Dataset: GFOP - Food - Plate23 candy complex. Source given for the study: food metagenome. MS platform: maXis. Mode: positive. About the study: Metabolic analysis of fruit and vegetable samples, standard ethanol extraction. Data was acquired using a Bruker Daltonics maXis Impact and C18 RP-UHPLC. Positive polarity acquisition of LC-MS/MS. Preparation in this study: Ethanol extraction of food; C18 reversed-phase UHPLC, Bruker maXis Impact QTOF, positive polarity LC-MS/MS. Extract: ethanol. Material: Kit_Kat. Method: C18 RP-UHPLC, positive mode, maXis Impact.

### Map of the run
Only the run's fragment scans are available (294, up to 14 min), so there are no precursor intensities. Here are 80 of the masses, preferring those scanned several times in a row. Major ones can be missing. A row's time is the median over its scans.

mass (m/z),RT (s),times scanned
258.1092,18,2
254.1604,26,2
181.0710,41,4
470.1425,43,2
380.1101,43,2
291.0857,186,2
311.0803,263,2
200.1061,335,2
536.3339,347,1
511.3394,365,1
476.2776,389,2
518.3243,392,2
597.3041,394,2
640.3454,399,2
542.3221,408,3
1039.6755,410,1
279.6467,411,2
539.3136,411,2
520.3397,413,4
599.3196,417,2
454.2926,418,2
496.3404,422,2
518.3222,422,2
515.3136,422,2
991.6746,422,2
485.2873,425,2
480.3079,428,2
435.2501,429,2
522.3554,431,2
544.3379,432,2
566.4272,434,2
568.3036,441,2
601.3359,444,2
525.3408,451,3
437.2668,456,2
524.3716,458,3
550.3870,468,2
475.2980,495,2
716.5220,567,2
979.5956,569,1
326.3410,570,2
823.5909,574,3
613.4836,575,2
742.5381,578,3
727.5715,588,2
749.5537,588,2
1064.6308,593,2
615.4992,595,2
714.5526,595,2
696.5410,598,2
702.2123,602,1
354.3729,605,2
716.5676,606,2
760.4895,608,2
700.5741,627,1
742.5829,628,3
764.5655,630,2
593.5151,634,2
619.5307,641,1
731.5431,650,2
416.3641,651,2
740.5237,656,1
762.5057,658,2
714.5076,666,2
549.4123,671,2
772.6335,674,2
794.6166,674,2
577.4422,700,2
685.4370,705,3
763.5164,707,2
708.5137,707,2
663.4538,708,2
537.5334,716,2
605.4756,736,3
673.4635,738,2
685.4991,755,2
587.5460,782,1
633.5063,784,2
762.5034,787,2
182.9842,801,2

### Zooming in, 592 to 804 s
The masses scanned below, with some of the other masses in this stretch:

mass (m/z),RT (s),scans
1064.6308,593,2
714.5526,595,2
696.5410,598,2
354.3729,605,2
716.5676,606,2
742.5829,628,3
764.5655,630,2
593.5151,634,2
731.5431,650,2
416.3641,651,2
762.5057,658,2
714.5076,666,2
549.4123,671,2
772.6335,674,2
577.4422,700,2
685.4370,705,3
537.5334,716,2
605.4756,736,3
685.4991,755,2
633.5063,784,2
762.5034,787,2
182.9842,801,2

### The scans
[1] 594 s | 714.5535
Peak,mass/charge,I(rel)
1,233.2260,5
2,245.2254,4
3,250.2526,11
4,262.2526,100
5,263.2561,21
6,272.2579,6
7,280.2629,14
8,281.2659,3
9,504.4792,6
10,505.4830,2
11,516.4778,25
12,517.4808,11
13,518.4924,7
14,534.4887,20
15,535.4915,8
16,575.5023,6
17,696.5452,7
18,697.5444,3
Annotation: A weak lead: HexCer 34:2;O3, C40H75NO9, [M+H]+. Confidence 0.53.
Peaks:
- 575.5023: C37H67O4+
- 534.4887: C34H64NO3+
- 518.4924: C34H64NO2+
- 516.4778: C34H62NO2+
- 280.2629: C18H34NO+
- 272.2579: C16H34NO2+
- 262.2526: C18H32N+
- 250.2526: C17H32N+
- 245.2254: C18H29+
- 233.2260: C17H29+

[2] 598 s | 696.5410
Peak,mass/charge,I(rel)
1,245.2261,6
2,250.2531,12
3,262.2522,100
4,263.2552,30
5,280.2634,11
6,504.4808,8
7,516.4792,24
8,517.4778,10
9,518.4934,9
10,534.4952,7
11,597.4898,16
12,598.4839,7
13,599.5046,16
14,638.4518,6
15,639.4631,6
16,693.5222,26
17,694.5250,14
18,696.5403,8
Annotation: Elutes with scan 1, and together they fit one molecule, C40H75NO9, as [M+H]+ there and [M+H-H2O]+ here. Without that clue: A weak lead: HexCer 34:3;O2, C40H73NO8, [M+H]+. Confidence 0.65.
Peaks:
- 696.5403: C40H74NO8+ (precursor)
- 518.4934: C34H64NO2+
- 517.4778: C31H65O5+
- 280.2634: C18H34NO+
- 262.2522: C18H32N+
- 250.2531: C17H32N+
- 245.2261: C18H29+

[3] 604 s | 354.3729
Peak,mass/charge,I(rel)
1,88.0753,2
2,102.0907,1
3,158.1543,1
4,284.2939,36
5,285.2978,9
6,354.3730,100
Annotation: C23H48NO+; most likely C23H47NO as [M+H]+. No structure assigned. Confidence 1.00. Class: Fatty Acyls.
Peaks:
- 354.3730: C23H48NO+ (precursor)
- 284.2939: C18H38NO+
- 88.0753: C4H10NO+

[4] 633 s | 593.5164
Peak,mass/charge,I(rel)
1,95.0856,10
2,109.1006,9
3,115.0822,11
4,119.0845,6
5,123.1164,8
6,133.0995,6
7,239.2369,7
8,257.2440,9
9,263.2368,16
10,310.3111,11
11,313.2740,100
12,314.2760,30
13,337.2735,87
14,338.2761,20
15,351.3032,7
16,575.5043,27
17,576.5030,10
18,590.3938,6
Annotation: Ion formula probably C37H69O5+.
Peaks:
- 337.2735: C21H37O3+
- 313.2740: C19H37O3+
- 263.2368: C18H31O+
- 257.2440: C16H33O2+
- 239.2369: C16H31O+
- 133.0995: C10H13+
- 123.1164: C9H15+
- 119.0845: C9H11+
- 109.1006: C8H13+
- 95.0856: C7H11+

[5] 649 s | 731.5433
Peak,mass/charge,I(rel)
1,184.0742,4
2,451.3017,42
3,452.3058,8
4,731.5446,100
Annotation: Ion formula probably C42H76NaO8+. This scan alone may not settle the call. Confidence 0.73.
Possible structures for C42H76O8 [M+Na]+ (probability):
- 0.11 CCCCCC=CCC=CCCCCCCCC(=O)OC1OC(COC(=O)CCCCCCCCCCCCCCCCC)C(O)C(O)C1O (in silico)
- 0.89 not listed

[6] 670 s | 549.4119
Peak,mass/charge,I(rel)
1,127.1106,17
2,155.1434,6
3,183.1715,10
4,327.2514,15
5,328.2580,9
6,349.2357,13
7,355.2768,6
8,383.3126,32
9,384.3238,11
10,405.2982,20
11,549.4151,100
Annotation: Ranked ion formulas (unconfirmed): C33H57O6+ 0.14. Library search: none.

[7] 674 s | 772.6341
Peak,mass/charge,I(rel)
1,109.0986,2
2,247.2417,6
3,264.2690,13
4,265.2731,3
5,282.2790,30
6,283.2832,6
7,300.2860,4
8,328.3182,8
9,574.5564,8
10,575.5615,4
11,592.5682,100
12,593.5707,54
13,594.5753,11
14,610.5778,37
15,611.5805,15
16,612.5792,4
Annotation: The ion is C44H86NO9+.

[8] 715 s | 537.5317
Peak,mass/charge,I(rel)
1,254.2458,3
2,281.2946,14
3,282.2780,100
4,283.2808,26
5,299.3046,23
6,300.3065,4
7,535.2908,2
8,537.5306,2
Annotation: Tentatively N-[2-(hexadecanoylamino)ethyl]hexadecanamide, CCCCCCCCCCCCCCCC(=O)NCCNC(=O)CCCCCCCCCCCCCCC or a related isomer (C34H68N2O2, [M+H]+). Confidence 0.68. Class: Fatty Acyls.
Peaks:
- 537.5306: C34H69N2O2+ (precursor)
- 299.3046: C18H39N2O+
- 282.2780: C18H36NO+
- 281.2946: C18H37N2+

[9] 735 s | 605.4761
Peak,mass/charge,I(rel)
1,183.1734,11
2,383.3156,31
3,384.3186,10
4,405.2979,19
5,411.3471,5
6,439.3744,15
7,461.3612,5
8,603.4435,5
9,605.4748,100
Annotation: C35H66NaO6+; most likely C35H66O6 as [M+Na]+. No structure assigned. Confidence 0.95. Class: Glycerolipids.
Peaks:
- 605.4748: C35H66NaO6+ (precursor)
- 411.3471: C25H47O4+
- 405.2979: C23H42NaO4+
- 383.3156: C23H43O4+
- 183.1734: C12H23O+

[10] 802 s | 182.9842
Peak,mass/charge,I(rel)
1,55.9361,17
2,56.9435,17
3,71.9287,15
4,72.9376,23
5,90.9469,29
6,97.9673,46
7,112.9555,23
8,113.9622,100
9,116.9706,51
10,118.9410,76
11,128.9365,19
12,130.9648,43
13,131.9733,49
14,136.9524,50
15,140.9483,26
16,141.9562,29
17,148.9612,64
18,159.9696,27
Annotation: Reads as inorganic or metal-containing ion. Confidence 0.80.

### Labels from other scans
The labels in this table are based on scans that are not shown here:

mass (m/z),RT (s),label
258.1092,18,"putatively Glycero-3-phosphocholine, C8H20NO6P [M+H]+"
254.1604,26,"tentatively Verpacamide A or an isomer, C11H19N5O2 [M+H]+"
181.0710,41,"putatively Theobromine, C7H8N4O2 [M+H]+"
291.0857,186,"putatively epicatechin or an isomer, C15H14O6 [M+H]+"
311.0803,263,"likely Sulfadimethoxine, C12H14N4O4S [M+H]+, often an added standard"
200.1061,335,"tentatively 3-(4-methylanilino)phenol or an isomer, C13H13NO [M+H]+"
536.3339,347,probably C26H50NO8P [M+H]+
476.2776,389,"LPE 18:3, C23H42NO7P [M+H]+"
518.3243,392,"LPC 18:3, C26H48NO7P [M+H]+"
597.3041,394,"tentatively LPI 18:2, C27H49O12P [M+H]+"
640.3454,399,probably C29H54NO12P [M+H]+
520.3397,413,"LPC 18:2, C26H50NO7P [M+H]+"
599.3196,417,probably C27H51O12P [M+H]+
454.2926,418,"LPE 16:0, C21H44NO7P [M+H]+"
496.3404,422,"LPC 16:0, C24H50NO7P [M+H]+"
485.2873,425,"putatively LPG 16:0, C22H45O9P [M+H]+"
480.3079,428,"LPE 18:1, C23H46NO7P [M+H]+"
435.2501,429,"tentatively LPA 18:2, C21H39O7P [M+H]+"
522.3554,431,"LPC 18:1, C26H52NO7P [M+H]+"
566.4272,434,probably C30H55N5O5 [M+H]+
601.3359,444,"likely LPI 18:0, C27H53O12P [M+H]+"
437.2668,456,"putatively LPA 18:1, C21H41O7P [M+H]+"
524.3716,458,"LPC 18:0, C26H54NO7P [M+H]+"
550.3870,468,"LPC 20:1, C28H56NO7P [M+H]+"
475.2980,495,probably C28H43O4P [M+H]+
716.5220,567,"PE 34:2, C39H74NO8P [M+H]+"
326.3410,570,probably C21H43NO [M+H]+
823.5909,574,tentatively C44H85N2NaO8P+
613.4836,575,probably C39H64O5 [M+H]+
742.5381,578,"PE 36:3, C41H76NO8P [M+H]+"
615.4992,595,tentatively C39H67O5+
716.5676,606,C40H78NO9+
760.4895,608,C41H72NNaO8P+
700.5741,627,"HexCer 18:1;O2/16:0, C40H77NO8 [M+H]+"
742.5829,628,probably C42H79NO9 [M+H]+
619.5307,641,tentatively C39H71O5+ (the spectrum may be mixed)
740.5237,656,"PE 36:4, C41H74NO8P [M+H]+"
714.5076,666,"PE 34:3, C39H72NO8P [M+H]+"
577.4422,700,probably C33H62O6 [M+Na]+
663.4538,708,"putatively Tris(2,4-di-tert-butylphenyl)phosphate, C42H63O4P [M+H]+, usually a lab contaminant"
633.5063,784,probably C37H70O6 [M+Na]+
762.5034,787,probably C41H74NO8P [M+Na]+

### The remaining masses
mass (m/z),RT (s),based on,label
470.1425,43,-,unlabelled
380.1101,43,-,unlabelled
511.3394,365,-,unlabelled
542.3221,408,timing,probably [M+Na]+ of the molecule that gives 520.3397 (LPC 18:2)
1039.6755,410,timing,probably [2M+H]+ of the molecule that gives 520.3397 (LPC 18:2)
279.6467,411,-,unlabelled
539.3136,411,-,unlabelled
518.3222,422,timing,probably [M+Na]+ of the molecule that gives 496.3404 (LPC 16:0)
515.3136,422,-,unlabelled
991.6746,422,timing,probably [2M+H]+ of the molecule that gives 496.3404 (LPC 16:0)
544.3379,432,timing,probably [M+Na]+ of the molecule that gives 522.3554 (LPC 18:1)
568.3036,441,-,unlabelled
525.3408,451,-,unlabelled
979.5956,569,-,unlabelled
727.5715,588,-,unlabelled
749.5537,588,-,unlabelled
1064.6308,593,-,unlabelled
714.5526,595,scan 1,"tentatively HexCer 34:2;O3, C40H75NO9 [M+H]+"
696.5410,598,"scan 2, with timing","tentatively HexCer 34:3;O2, C40H73NO8 [M+H]+, though it may just be [M+H-H2O]+ of the molecule that gives 714.5526 (tentatively HexCer 34:2;O3)"
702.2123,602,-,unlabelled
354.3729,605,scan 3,probably C23H47NO [M+H]+
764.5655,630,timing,probably [M+Na]+ of the molecule that gives 742.5829 (C42H79NO9)
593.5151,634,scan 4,tentatively C37H69O5+
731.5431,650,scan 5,tentatively C42H76NaO8+
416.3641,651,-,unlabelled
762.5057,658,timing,probably [M+Na]+ of the molecule that gives 740.5237 (PE 36:4)
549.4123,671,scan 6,unlabelled
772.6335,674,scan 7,probably C44H86NO9+
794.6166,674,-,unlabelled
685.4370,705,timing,"probably [M+Na]+ of the molecule that gives 663.4538 (putatively Tris(2,4-di-tert-butylphenyl)phosphate), usually a lab contaminant"
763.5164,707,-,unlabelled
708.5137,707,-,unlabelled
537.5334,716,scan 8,"tentatively N-[2-(hexadecanoylamino)ethyl]hexadecanamide or an isomer, C34H68N2O2 [M+H]+, usually a lab contaminant"
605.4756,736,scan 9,probably C35H66O6 [M+Na]+
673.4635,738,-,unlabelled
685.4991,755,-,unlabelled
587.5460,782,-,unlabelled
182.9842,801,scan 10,probably an inorganic or metal-containing ion

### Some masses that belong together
- At 413 s, 3 masses probably come from one molecule, LPC 18:2 (C26H50NO7P): 520.3397 [M+H]+, 542.3221 [M+Na]+ and 1039.6755 [2M+H]+.
- At 422 s, 3 masses probably come from one molecule, LPC 16:0 (C24H50NO7P): 496.3404 [M+H]+, 518.3222 [M+Na]+ and 991.6746 [2M+H]+.
- At 431 s, 2 masses probably come from one molecule, LPC 18:1 (C26H52NO7P): 522.3554 [M+H]+ and 544.3379 [M+Na]+.
- At 628 s, 2 masses probably come from one molecule, C42H79NO9: 742.5829 [M+H]+ and 764.5655 [M+Na]+.
- At 656 s, 2 masses probably come from one molecule, PE 36:4 (C41H74NO8P): 740.5237 [M+H]+ and 762.5057 [M+Na]+.
- At 708 s, 2 masses probably come from one molecule, putatively Tris(2,4-di-tert-butylphenyl)phosphate (C42H63O4P), usually a lab contaminant: 663.4538 [M+H]+ and 685.4370 [M+Na]+.